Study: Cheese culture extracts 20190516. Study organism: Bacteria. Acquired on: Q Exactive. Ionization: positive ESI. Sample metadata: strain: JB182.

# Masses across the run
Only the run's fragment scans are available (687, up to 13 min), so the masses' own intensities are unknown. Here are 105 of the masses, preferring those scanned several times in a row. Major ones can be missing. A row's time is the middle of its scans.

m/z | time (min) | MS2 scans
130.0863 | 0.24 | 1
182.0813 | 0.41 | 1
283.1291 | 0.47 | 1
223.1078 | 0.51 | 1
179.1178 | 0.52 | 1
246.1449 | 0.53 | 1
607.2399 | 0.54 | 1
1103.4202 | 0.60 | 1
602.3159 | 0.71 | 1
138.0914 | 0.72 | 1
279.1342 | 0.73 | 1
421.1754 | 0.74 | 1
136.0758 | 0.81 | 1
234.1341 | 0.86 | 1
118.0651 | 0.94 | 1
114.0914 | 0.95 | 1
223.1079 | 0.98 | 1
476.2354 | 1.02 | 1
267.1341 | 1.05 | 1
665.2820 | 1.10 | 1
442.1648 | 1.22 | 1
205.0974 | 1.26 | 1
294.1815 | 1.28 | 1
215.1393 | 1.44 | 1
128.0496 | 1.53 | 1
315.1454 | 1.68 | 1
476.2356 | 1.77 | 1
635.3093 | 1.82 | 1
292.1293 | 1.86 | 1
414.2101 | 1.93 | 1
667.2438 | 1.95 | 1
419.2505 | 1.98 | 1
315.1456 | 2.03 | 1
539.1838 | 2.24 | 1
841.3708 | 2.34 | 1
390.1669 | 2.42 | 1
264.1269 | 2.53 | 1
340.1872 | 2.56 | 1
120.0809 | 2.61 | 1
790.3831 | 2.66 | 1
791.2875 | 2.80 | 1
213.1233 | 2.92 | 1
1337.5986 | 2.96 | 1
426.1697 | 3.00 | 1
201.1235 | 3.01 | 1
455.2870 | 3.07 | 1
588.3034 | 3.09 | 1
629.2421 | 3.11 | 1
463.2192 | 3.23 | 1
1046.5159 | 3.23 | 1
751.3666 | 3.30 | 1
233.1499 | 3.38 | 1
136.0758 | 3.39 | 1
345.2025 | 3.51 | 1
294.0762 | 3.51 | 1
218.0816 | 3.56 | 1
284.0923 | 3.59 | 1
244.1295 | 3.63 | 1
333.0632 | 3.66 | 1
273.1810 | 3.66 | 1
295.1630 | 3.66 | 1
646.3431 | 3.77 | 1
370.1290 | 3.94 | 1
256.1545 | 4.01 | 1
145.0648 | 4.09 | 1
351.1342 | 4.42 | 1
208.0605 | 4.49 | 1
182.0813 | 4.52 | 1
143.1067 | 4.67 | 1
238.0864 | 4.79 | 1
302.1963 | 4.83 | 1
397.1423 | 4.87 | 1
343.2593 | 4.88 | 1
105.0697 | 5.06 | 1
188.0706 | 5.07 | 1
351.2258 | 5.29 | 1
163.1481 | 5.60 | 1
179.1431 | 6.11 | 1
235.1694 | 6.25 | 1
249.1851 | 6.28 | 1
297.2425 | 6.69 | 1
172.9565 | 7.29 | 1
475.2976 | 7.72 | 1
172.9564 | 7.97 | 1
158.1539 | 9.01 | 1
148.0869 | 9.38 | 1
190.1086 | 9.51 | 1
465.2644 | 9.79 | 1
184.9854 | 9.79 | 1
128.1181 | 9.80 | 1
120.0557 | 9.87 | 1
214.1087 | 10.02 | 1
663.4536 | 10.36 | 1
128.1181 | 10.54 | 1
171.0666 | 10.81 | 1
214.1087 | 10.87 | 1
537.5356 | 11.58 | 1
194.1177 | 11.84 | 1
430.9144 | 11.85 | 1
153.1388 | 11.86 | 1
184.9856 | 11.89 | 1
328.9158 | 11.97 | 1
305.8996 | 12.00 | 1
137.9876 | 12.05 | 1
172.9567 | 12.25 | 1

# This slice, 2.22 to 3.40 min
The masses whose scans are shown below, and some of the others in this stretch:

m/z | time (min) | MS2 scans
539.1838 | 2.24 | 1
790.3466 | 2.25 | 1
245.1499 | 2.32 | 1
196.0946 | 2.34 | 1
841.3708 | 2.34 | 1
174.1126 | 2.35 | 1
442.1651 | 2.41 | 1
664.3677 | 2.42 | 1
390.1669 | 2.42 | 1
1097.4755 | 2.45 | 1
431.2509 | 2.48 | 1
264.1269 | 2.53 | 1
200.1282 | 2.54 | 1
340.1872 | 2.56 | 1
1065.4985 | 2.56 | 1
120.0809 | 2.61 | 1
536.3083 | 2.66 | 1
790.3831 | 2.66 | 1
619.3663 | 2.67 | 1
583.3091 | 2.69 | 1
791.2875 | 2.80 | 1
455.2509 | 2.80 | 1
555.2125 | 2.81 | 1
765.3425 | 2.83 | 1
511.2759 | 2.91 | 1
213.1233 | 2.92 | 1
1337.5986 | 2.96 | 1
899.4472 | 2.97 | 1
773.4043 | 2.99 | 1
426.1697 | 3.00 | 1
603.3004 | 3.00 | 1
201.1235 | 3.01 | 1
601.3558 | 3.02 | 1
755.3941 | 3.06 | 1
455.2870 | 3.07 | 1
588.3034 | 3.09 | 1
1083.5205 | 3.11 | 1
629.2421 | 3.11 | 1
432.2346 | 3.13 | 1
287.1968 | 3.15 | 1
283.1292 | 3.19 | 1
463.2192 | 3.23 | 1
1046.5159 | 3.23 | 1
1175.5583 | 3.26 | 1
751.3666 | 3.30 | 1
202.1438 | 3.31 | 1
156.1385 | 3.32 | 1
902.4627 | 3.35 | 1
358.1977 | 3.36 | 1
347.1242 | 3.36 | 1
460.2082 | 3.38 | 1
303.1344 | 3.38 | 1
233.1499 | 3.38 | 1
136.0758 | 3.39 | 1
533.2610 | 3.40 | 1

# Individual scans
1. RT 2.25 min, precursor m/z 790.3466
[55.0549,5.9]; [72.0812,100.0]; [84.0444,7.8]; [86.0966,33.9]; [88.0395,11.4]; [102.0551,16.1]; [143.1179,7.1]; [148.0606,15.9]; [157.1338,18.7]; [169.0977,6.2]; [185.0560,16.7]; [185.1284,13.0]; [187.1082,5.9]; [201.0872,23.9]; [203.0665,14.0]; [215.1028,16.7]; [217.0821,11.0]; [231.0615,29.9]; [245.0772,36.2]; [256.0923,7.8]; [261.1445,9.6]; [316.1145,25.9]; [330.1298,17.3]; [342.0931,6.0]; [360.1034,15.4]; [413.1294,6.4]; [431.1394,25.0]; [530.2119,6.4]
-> Fragments with one fitting formula: 169.0977 C8H13N2O2+, 157.1338 C8H17N2O+, 148.0606 C5H10NO4+, 143.1179 C7H15N2O+, 102.0551 C4H8NO2+, 88.0395 C3H6NO2+, 86.0966 C5H12N+, 84.0444 C4H6NO+, 72.0812 C4H10N+. Commonly read as 86.0966 (leucine or isoleucine immonium), though other structures fit.

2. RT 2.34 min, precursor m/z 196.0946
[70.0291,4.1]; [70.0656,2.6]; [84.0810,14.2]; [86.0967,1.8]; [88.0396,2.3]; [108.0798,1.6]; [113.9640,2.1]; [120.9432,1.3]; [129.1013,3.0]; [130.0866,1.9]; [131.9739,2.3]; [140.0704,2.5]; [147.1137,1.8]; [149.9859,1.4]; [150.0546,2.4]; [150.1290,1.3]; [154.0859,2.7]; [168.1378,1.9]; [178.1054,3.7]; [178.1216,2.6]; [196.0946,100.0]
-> [M+Na]+ of C8H15NO3; a weak lead is N-acetyl-l-leucine, CC(=O)NC(CC(C)C)C(=O)O or something close to it. Likely class: Carboxylic acids and derivatives. This ion alone may not settle the call.
Peak formulas, by exact mass: 196.0946: C8H15NNaO3+ precursor; 154.0859: C8H12NO2+; 140.0704: C7H10NO2+; 130.0866: C6H12NO2+ (loss of C2H3NaO); 88.0396: C3H6NO2+; 86.0967: C5H12N+; 84.0810: C5H10N+; 70.0656: C4H8N+; 70.0291: C3H4NO+

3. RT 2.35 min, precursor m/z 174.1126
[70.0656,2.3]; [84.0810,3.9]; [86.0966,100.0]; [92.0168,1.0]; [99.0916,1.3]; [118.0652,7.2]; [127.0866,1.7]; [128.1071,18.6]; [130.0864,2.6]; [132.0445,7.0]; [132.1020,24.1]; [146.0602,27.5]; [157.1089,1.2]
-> Appears at about the same time as scan 2, and together they fit one molecule, C8H15NO3, as [M+Na]+ there and [M+H]+ here. [M+H]+ of C8H15NO3; a weak lead is N-acetyl-l-leucine, CC(=O)NC(CC(C)C)C(=O)O or something close to it. Likely class: Carboxylic acids and derivatives.
Peak formulas, by exact mass: 132.1020: C6H14NO2+ (loss of C2H2O); 128.1071: C7H14NO+ (loss of CH2O2); 86.0966: C5H12N+ (loss of C3H4O3)

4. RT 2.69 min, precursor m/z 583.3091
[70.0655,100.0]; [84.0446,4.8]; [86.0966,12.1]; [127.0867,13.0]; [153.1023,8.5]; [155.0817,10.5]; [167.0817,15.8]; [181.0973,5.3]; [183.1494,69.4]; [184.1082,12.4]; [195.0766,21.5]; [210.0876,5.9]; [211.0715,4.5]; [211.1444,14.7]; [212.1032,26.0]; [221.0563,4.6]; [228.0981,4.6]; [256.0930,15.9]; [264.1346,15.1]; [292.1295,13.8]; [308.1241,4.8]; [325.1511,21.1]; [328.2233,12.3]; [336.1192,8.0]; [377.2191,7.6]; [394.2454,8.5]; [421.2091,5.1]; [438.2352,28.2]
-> C26H43N6O9+; most likely C26H42N6O9 as [M+H]+. No structure assigned.
Peak formulas, by exact mass: 438.2352: C20H32N5O6+; 421.2091: C20H29N4O6+; 394.2454: C19H32N5O4+; 377.2191: C19H29N4O4+; 336.1192: C15H18N3O6+; 328.2233: C16H30N3O4+; 325.1511: C14H21N4O5+; 308.1241: C14H18N3O5+; 292.1295: C14H18N3O4+; 264.1346: C13H18N3O3+; 256.0930: C10H14N3O5+; 228.0981: C9H14N3O4+; 212.1032: C9H14N3O3+; 211.1444: C11H19N2O2+; 211.0715: C9H11N2O4+; 210.0876: C9H12N3O3+; 195.0766: C9H11N2O3+; 184.1082: C8H14N3O2+; 183.1494: C10H19N2O+; 181.0973: C9H13N2O2+; 167.0817: C8H11N2O2+; 155.0817: C7H11N2O2+; 153.1023: C8H13N2O+; 127.0867: C6H11N2O+; 86.0966: C5H12N+; 84.0446: C4H6NO+; 70.0655: C4H8N+

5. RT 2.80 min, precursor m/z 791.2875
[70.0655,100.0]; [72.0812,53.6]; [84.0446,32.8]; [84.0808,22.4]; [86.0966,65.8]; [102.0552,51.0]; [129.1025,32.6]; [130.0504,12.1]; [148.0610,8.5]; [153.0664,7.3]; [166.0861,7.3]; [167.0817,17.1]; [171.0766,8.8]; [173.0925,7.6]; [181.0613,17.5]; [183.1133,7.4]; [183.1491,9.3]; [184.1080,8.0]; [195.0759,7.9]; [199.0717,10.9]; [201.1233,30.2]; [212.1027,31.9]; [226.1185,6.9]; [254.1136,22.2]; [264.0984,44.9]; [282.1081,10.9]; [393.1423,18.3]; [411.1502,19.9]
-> Fragments with one fitting formula: 173.0925 C7H13N2O3+, 171.0766 C7H11N2O3+, 167.0817 C8H11N2O2+, 153.0664 C7H9N2O2+, 148.0610 C5H10NO4+, 130.0504 C5H8NO3+, 129.1025 C6H13N2O+, 102.0552 C4H8NO2+, 86.0966 C5H12N+, 84.0808 C5H10N+, 84.0446 C4H6NO+, 72.0812 C4H10N+, 70.0655 C4H8N+. Commonly read as 86.0966 (leucine or isoleucine immonium), 84.0808 (lysine or pipecolate immonium), 84.0446 (glutamate or glutamine fragment), though other structures fit.

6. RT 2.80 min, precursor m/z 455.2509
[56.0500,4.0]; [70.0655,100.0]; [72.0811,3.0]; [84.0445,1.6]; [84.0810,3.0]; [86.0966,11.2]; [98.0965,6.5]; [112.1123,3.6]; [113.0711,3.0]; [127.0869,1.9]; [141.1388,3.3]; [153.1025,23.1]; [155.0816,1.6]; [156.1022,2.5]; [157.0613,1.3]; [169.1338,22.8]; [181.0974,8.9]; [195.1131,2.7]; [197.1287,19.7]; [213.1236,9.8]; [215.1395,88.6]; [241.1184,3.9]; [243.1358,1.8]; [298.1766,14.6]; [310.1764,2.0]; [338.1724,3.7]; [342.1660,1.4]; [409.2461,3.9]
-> C21H35N4O7+; most likely C21H34N4O7 as [M+H]+. No structure assigned.
Peak formulas, by exact mass: 298.1766: C14H24N3O4+; 215.1395: C10H19N2O3+; 213.1236: C10H17N2O3+; 197.1287: C10H17N2O2+; 181.0974: C9H13N2O2+; 169.1338: C9H17N2O+; 153.1025: C8H13N2O+; 98.0965: C6H12N+; 86.0966: C5H12N+; 70.0655: C4H8N+; 56.0500: C3H6N+

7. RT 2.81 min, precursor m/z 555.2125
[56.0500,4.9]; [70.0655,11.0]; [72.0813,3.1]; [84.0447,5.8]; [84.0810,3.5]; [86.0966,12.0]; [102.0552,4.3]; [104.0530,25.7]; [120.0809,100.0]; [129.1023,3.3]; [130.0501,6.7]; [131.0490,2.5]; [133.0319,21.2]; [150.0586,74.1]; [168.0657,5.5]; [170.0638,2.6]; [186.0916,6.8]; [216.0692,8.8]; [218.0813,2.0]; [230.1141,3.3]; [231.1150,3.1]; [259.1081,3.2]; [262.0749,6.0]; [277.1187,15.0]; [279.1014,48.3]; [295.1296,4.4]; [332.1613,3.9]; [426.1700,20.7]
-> C24H35N4O9S+; most likely C24H34N4O9S as [M+H]+. No structure assigned.
Ranked candidates for C24H34N4O9S [M+H]+: CSCCC(NC(=O)CCC(NC(=O)C(Cc1ccccc1)NC(=O)CCC(N)C(=O)O)C(=O)O)C(=O)O (in silico) 0.13; none of these 0.87
Peak formulas, by exact mass: 426.1700: C19H28N3O6S+; 295.1296: C14H19N2O5+; 277.1187: C14H17N2O4+; 262.0749: C10H16NO5S+; 216.0692: C9H14NO3S+; 186.0916: C12H12NO+; 168.0657: C8H10NO3+; 150.0586: C5H12NO2S+; 133.0319: C5H9O2S+; 130.0501: C5H8NO3+; 120.0809: C8H10N+; 104.0530: C4H10NS+; 102.0552: C4H8NO2+; 86.0966: C5H12N+; 84.0447: C4H6NO+; 70.0655: C4H8N+; 56.0500: C3H6N+

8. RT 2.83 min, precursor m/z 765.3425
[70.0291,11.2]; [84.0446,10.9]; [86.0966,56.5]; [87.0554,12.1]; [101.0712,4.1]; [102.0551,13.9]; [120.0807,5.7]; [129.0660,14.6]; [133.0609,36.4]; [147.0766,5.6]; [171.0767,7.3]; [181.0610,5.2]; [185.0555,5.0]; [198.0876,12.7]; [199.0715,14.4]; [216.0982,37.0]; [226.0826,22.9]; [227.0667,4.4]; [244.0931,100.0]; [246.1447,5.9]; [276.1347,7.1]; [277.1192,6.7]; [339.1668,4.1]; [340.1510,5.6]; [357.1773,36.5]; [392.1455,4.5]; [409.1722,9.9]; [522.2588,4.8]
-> C33H49N8O13+; most likely C33H48N8O13 as [M+H]+. No structure assigned. Likely class: Polypeptides.
Ranked candidates for C33H48N8O13 [M+H]+: CCC(C)C(NC(=O)C(CCC(N)=O)NC(=O)C(N)CC(=O)O)C(=O)NC(CC(=O)O)C(=O)NC(CCC(N)=O)C(=O)NC(Cc1ccccc1)C(=O)O (in silico) 0.16; none of these 0.84
Peak formulas, by exact mass: 392.1455: C18H22N3O7+; 357.1773: C15H25N4O6+; 339.1668: C15H23N4O5+; 276.1347: C14H18N3O3+; 246.1447: C10H20N3O4+; 244.0931: C9H14N3O5+; 227.0667: C9H11N2O5+; 226.0826: C9H12N3O4+; 216.0982: C8H14N3O4+; 199.0715: C8H11N2O4+; 198.0876: C8H12N3O3+; 185.0555: C7H9N2O4+; 181.0610: C8H9N2O3+; 171.0767: C7H11N2O3+; 147.0766: C5H11N2O3+; 133.0609: C4H9N2O3+; 129.0660: C5H9N2O2+; 120.0807: C8H10N+; 102.0551: C4H8NO2+; 101.0712: C4H9N2O+; 87.0554: C3H7N2O+; 86.0966: C5H12N+; 84.0446: C4H6NO+; 70.0291: C3H4NO+

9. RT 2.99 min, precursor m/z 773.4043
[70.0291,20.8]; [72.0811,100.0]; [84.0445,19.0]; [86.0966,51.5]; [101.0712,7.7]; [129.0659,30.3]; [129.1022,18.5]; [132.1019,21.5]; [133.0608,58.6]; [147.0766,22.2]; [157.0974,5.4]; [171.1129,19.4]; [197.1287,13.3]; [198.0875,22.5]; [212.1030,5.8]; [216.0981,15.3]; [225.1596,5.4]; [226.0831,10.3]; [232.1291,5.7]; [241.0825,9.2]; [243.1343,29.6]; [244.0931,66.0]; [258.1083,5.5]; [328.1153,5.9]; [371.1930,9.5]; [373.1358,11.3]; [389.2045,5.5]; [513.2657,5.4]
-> C33H57N8O13+; most likely C33H56N8O13 as [M+H]+. No structure assigned.
Peak formulas, by exact mass: 373.1358: C14H21N4O8+; 371.1930: C16H27N4O6+; 258.1083: C10H16N3O5+; 244.0931: C9H14N3O5+; 243.1343: C11H19N2O4+; 232.1291: C9H18N3O4+; 225.1596: C12H21N2O2+; 216.0981: C8H14N3O4+; 212.1030: C9H14N3O3+; 198.0875: C8H12N3O3+; 197.1287: C10H17N2O2+; 171.1129: C8H15N2O2+; 157.0974: C7H13N2O2+; 147.0766: C5H11N2O3+; 133.0608: C4H9N2O3+; 132.1019: C6H14NO2+; 129.1022: C6H13N2O+; 129.0659: C5H9N2O2+; 101.0712: C4H9N2O+; 86.0966: C5H12N+; 84.0445: C4H6NO+; 72.0811: C4H10N+; 70.0291: C3H4NO+

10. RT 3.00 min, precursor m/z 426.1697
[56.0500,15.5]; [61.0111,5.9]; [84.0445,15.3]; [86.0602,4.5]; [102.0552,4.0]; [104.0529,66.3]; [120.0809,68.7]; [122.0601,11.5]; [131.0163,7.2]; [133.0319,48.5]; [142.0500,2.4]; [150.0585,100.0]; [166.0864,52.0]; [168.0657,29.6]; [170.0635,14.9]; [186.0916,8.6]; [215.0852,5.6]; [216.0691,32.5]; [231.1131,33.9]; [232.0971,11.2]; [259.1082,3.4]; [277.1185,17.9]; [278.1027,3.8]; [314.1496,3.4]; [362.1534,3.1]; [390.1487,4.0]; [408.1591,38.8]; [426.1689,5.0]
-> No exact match. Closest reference: gamma-Glutamylmethionine, CSCCC(NC(=O)CCC(N)C(=O)O)C(=O)O ([M+H]+ 279.1009), shifted by +147.0684 (+C9H9NO). 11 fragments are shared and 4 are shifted. Ion C19H28N3O6S+, neutral C19H27N3O6S. The formula is firmer than the structure.
Peak formulas, by exact mass: 426.1689: C19H28N3O6S+ precursor; 408.1591: C19H26N3O5S+ (loss of H2O); 277.1185: C14H17N2O4+; 232.0971: C13H14NO3+; 231.1131: C13H15N2O2+; 216.0691: C9H14NO3S+; 170.0635: C8H12NOS+; 168.0657: C8H10NO3+; 150.0585: C5H12NO2S+; 133.0319: C5H9O2S+; 131.0163: C5H7O2S+; 122.0601: C7H8NO+; 104.0529: C4H10NS+; 102.0552: C4H8NO2+; 86.0602: C4H8NO+; 84.0445: C4H6NO+; 61.0111: C2H5S+; 56.0500: C3H6N+

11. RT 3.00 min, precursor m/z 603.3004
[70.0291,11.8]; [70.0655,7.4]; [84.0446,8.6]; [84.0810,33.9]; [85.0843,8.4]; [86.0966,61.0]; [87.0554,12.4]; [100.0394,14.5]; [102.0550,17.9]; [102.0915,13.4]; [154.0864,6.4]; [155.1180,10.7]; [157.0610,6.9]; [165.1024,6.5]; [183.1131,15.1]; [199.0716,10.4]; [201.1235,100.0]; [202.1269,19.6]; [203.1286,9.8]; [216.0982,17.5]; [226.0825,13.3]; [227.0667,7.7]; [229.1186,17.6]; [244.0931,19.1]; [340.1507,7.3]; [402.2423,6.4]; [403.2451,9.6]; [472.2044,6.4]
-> Fragments with one fitting formula: 165.1024 C9H13N2O+, 157.0610 C6H9N2O3+, 155.1180 C8H15N2O+, 154.0864 C8H12NO2+, 102.0915 C5H12NO+, 102.0550 C4H8NO2+, 100.0394 C4H6NO2+, 87.0554 C3H7N2O+, 86.0966 C5H12N+, 84.0810 C5H10N+, 84.0446 C4H6NO+, 70.0655 C4H8N+, 70.0291 C3H4NO+. Commonly read as 86.0966 (leucine or isoleucine immonium), 84.0810 (lysine or pipecolate immonium), though other structures fit.

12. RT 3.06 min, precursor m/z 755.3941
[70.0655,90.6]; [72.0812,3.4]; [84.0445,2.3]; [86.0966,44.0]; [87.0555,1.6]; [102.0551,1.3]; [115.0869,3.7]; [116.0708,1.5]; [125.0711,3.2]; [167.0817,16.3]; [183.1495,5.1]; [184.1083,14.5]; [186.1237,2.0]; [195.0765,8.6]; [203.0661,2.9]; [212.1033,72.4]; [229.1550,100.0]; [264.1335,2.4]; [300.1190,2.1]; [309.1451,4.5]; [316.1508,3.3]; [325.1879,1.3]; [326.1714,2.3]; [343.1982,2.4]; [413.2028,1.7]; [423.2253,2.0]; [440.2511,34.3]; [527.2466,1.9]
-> C33H55N8O12+; most likely C33H54N8O12 as [M+H]+. No structure assigned.
Peak formulas, by exact mass: 440.2511: C20H34N5O6+; 309.1451: C15H21N2O5+; 229.1550: C11H21N2O3+; 212.1033: C9H14N3O3+; 195.0765: C9H11N2O3+; 184.1083: C8H14N3O2+; 183.1495: C10H19N2O+; 167.0817: C8H11N2O2+; 86.0966: C5H12N+; 70.0655: C4H8N+

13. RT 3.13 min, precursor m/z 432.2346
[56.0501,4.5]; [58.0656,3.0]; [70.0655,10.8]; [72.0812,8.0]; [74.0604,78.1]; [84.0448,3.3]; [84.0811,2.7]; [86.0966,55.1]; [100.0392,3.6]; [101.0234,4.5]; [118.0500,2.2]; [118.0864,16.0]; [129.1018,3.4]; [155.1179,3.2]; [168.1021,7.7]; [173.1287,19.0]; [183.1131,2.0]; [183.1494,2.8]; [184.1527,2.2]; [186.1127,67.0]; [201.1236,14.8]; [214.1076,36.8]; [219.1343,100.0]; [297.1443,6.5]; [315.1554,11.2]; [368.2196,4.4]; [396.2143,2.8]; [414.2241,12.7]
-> C19H34N3O8+; most likely C19H33N3O8 as [M+H]+. No structure assigned.
Ranked candidates for C19H33N3O8 [M+H]+: CCC(C)C(NC(=O)CCC(=O)O)C(=O)NC(C(=O)NC(C(=O)O)C(C)C)C(C)O (in silico) 0.21; none of these 0.79
Peak formulas, by exact mass: 414.2241: C19H32N3O7+ (loss of H2O); 368.2196: C18H30N3O5+ (loss of CH2O2 + H2O); 315.1554: C14H23N2O6+; 297.1443: C14H21N2O5+; 219.1343: C9H19N2O4+; 214.1076: C10H16NO4+; 201.1236: C9H17N2O3+; 186.1127: C9H16NO3+; 173.1287: C8H17N2O2+; 168.1021: C9H14NO2+; 118.0864: C5H12NO2+; 101.0234: C4H5O3+; 86.0966: C5H12N+; 74.0604: C3H8NO+; 72.0812: C4H10N+; 70.0655: C4H8N+; 56.0501: C3H6N+

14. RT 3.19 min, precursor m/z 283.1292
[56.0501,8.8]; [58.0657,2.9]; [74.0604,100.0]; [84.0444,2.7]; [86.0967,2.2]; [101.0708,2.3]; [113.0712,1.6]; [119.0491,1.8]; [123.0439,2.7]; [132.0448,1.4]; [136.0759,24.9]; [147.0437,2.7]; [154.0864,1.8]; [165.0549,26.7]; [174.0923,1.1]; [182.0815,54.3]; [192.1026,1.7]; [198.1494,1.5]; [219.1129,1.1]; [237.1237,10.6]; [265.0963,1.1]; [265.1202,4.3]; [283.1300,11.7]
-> Likely Thr-Tyr, CC(O)C(N)C(=O)NC(Cc1ccc(O)cc1)C(=O)O or a close isomer (C13H18N2O5, [M+H]+). Likely class: Carboxylic acids and derivatives.
Peak formulas, by exact mass: 283.1300: C13H19N2O5+ precursor; 237.1237: C12H17N2O3+ (loss of CH2O2); 182.0815: C9H12NO3+; 165.0549: C9H9O3+; 136.0759: C8H10NO+; 74.0604: C3H8NO+; 56.0501: C3H6N+

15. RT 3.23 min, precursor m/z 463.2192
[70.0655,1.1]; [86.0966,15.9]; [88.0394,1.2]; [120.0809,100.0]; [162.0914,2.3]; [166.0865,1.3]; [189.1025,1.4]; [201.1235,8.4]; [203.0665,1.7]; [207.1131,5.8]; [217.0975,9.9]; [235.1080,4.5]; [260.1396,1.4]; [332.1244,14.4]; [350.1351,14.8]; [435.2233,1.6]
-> C22H31N4O7+; most likely C22H30N4O7 as [M+H]+. No structure assigned. Likely class: Carboxylic acids and derivatives.
Ranked candidates for C22H30N4O7 [M+H]+: CCC(C)C1NC(=O)C(CC(=O)O)NC(=O)C(CO)NC(=O)C(Cc2ccccc2)NC1=O (in silico) 0.11; CCC(C)C1NC(=O)C(Cc2ccccc2)NC(=O)C(CO)NC(=O)C(CC(=O)O)NC1=O (in silico) 0.09; none of these 0.80
Peak formulas, by exact mass: 350.1351: C16H20N3O6+; 332.1244: C16H18N3O5+; 235.1080: C12H15N2O3+; 217.0975: C12H13N2O2+; 207.1131: C11H15N2O2+; 201.1235: C9H17N2O3+; 120.0809: C8H10N+; 86.0966: C5H12N+

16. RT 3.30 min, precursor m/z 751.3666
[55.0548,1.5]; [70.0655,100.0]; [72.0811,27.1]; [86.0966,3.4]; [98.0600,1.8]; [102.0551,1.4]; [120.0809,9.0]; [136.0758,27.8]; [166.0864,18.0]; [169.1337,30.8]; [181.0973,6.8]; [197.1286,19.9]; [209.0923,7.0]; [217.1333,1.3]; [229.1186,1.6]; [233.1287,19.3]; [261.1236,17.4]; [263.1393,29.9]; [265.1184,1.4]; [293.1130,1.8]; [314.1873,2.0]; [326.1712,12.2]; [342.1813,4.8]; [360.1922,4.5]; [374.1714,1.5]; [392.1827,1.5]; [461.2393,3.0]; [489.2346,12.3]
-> [M+H]+ of C38H50N6O10; a weak lead is CC(C)C(NC(=O)C1CCCN1C(=O)C(N)Cc1ccc(O)cc1)C(=O)NC(CCC(=O)O)C(=O)N1CCCC1C(=O)NC(Cc1ccccc1)C(=O)O or something close to it. Likely class: Carboxylic acids and derivatives.
Peak formulas, by exact mass: 489.2346: C24H33N4O7+; 360.1922: C19H26N3O4+; 342.1813: C19H24N3O3+; 326.1712: C15H24N3O5+; 263.1393: C14H19N2O3+; 261.1236: C14H17N2O3+; 233.1287: C13H17N2O2+; 209.0923: C10H13N2O3+; 197.1286: C10H17N2O2+; 181.0973: C9H13N2O2+; 169.1337: C9H17N2O+; 166.0864: C9H12NO2+; 136.0758: C8H10NO+; 120.0809: C8H10N+; 72.0811: C4H10N+; 70.0655: C4H8N+

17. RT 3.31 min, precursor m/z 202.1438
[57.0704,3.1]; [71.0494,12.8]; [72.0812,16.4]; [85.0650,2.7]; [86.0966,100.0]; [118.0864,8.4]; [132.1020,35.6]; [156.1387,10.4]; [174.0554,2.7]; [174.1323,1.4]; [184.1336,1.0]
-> C10H20NO3+; most likely C10H19NO3 as [M+H]+. No structure assigned. Likely class: Carboxylic acids and derivatives.
Peak formulas, by exact mass: 156.1387: C9H18NO+ (loss of CH2O2); 132.1020: C6H14NO2+ (loss of C4H6O); 118.0864: C5H12NO2+ (loss of C5H8O); 86.0966: C5H12N+; 72.0812: C4H10N+; 71.0494: C4H7O+

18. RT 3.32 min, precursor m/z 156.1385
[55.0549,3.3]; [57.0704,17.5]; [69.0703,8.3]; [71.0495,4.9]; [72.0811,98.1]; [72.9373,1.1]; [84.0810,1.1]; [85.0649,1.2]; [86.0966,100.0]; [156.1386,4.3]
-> C9H18NO+; most likely C9H17NO as [M+H]+. No structure assigned.
Peak formulas, by exact mass: 156.1386: C9H18NO+ precursor; 86.0966: C5H12N+ (loss of C4H6O); 72.0811: C4H10N+ (loss of C5H8O); 71.0495: C4H7O+ (loss of C5H11N); 69.0703: C5H9+ (loss of C4H9NO); 57.0704: C4H9+ (loss of C5H9NO)

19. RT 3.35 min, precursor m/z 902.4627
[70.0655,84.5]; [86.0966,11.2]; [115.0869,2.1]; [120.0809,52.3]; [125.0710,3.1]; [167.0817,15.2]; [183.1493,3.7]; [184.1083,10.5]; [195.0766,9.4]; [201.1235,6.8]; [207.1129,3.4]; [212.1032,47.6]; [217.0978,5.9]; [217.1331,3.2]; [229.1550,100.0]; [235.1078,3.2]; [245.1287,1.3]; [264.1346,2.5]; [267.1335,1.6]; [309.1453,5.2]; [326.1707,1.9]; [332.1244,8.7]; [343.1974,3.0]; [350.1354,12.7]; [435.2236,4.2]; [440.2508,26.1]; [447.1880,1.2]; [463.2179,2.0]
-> [M+H]+ of C42H63N9O13; a weak lead is CCC(C)C(NC(=O)C1CCCN1C(=O)C(CC(N)=O)NC(=O)C1CCCN1C(=O)C(NC(=O)C(CC(=O)O)NC(=O)C(CO)NC(=O)C(N)Cc1ccccc1)C(C)CC)C(=O)O or something close to it. Likely class: Peptidomimetics.
Ranked candidates for C42H63N9O13 [M+H]+: CCC(C)C(NC(=O)C1CCCN1C(=O)C(CC(N)=O)NC(=O)C1CCCN1C(=O)C(NC(=O)C(CC(=O)O)NC(=O)C(CO)NC(=O)C(N)Cc1ccccc1)C(C)CC)C(=O)O 0.28; CCC(C)C(NC(=O)C(CC(=O)O)NC(=O)C(CO)NC(=O)C(N)Cc1ccccc1)C(=O)N1CCCC1C(=O)NC(CC(N)=O)C(=O)N1CCCC1C(=O)NC(CC(C)C)C(=O)O (in silico) 0.03; none of these 0.69
Peak formulas, by exact mass: 332.1244: C16H18N3O5+; 229.1550: C11H21N2O3+; 217.0978: C12H13N2O2+; 212.1032: C9H14N3O3+; 201.1235: C9H17N2O3+; 195.0766: C9H11N2O3+; 184.1083: C8H14N3O2+; 167.0817: C8H11N2O2+; 120.0809: C8H10N+; 86.0966: C5H12N+; 70.0655: C4H8N+

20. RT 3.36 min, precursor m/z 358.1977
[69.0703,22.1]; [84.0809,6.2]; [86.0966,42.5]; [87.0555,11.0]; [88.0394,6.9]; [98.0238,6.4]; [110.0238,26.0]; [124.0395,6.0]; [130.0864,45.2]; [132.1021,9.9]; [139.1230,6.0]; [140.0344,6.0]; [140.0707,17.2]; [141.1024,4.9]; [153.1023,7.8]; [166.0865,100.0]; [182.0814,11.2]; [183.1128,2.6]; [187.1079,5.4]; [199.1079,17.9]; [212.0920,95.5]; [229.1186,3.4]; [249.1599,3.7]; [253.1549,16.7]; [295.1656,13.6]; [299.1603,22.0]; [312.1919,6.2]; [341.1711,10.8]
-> C16H28N3O6+; most likely C16H27N3O6 as [M+H]+. No structure assigned. Likely class: Carboxylic acids and derivatives.
Peak formulas, by exact mass: 341.1711: C16H25N2O6+ (loss of NH3); 312.1919: C15H26N3O4+ (loss of CH2O2); 299.1603: C14H23N2O5+ (loss of C2H5NO); 295.1656: C15H23N2O4+ (loss of CH5NO2); 253.1549: C13H21N2O3+; 212.0920: C10H14NO4+; 199.1079: C9H15N2O3+; 187.1079: C8H15N2O3+; 182.0814: C9H12NO3+; 166.0865: C9H12NO2+; 153.1023: C8H13N2O+; 141.1024: C7H13N2O+; 140.0707: C7H10NO2+; 140.0344: C6H6NO3+; 139.1230: C8H15N2+; 132.1021: C6H14NO2+; 130.0864: C6H12NO2+; 124.0395: C6H6NO2+; 110.0238: C5H4NO2+; 98.0238: C4H4NO2+; 88.0394: C3H6NO2+; 87.0555: C3H7N2O+; 86.0966: C5H12N+; 84.0809: C5H10N+; 69.0703: C5H9+

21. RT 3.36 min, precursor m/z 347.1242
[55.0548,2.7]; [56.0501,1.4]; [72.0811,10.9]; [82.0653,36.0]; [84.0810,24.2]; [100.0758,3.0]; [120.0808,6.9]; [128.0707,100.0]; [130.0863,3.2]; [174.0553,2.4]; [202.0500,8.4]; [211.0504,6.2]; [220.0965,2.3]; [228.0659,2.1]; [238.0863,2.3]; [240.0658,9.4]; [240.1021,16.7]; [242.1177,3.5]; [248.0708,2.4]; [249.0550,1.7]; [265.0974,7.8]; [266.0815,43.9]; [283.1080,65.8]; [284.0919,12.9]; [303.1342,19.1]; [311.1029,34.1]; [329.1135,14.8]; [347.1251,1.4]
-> C17H19N2O6+; most likely C17H18N2O6 as [M+H]+. No structure assigned.
Peak formulas, by exact mass: 347.1251: C17H19N2O6+ precursor; 329.1135: C17H17N2O5+ (loss of H2O); 311.1029: C17H15N2O4+ (loss of 2 H2O); 303.1342: C16H19N2O4+ (loss of CO2); 284.0919: C16H14NO4+ (loss of CH5NO2); 283.1080: C16H15N2O3+ (loss of CH2O2 + H2O); 266.0815: C16H12NO3+; 265.0974: C16H13N2O2+; 240.1021: C15H14NO2+; 240.0658: C14H10NO3+; 211.0504: C12H7N2O2+; 202.0500: C11H8NO3+; 128.0707: C6H10NO2+; 120.0808: C8H10N+; 84.0810: C5H10N+; 82.0653: C5H8N+; 72.0811: C4H10N+

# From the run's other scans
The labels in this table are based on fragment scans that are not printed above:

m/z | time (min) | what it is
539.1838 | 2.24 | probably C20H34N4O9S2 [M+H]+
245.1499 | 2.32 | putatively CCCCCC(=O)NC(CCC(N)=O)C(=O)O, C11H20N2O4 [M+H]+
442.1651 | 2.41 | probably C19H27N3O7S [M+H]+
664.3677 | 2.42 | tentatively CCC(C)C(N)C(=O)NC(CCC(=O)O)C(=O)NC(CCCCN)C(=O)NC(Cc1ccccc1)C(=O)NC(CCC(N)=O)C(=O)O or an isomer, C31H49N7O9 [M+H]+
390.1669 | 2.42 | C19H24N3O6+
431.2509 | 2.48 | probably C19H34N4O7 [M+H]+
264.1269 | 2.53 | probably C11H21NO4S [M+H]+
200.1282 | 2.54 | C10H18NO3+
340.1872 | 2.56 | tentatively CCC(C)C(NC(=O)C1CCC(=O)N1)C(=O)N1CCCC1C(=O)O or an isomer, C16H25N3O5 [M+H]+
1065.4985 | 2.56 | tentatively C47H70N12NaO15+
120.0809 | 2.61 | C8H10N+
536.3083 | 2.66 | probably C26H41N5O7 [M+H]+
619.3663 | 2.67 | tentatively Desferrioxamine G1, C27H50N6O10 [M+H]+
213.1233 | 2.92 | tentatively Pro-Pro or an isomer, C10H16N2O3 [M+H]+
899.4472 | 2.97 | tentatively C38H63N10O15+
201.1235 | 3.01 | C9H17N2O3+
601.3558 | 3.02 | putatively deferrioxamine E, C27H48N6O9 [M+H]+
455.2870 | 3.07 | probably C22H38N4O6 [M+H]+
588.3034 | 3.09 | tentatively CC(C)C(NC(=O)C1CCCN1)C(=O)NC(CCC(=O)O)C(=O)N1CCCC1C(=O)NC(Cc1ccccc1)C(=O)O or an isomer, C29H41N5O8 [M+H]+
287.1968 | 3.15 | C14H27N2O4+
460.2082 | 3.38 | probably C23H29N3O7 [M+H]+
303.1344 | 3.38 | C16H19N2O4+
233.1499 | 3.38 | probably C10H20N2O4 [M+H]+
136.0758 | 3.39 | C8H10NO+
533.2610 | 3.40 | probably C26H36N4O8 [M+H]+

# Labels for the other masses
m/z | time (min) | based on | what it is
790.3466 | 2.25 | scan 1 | unknown
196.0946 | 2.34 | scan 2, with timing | probably [M+Na]+ of the molecule that gives 174.1126 (tentatively N-acetyl-l-leucine or an isomer)
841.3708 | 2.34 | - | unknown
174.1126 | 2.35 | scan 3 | tentatively N-acetyl-l-leucine or an isomer, C8H15NO3 [M+H]+
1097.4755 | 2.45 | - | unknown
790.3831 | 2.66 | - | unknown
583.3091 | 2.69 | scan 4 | probably C26H42N6O9 [M+H]+
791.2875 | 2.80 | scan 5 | unknown
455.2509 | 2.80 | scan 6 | probably C21H34N4O7 [M+H]+
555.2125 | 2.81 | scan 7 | probably C24H34N4O9S [M+H]+
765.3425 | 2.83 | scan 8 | probably C33H48N8O13 [M+H]+
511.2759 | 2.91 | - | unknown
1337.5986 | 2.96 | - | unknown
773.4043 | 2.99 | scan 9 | probably C33H56N8O13 [M+H]+
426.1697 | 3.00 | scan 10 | probably C19H27N3O6S [M+H]+
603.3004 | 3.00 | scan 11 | unknown
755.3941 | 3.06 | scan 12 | probably C33H54N8O12 [M+H]+
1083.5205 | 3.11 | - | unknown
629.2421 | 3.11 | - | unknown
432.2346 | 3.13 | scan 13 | probably C19H33N3O8 [M+H]+
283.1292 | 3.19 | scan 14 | likely Thr-Tyr or an isomer, C13H18N2O5 [M+H]+
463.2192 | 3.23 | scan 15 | probably C22H30N4O7 [M+H]+
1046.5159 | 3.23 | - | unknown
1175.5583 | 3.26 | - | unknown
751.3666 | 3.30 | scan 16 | tentatively CC(C)C(NC(=O)C1CCCN1C(=O)C(N)Cc1ccc(O)cc1)C(=O)NC(CCC(=O)O)C(=O)N1CCCC1C(=O)NC(Cc1ccccc1)C(=O)O or an isomer, C38H50N6O10 [M+H]+
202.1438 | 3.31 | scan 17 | probably C10H19NO3 [M+H]+
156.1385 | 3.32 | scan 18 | probably C9H17NO [M+H]+
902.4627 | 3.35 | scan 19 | tentatively CCC(C)C(NC(=O)C1CCCN1C(=O)C(CC(N)=O)NC(=O)C1CCCN1C(=O)C(NC(=O)C(CC(=O)O)NC(=O)C(CO)NC(=O)C(N)Cc1ccccc1)C(C)CC)C(=O)O or an isomer, C42H63N9O13 [M+H]+
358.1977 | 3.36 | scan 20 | probably C16H27N3O6 [M+H]+
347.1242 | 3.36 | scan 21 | probably C17H18N2O6 [M+H]+

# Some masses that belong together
- At 2.35 min, 2 masses probably come from one molecule, tentatively N-acetyl-l-leucine or an isomer (C8H15NO3): 174.1126 [M+H]+ and 196.0946 [M+Na]+.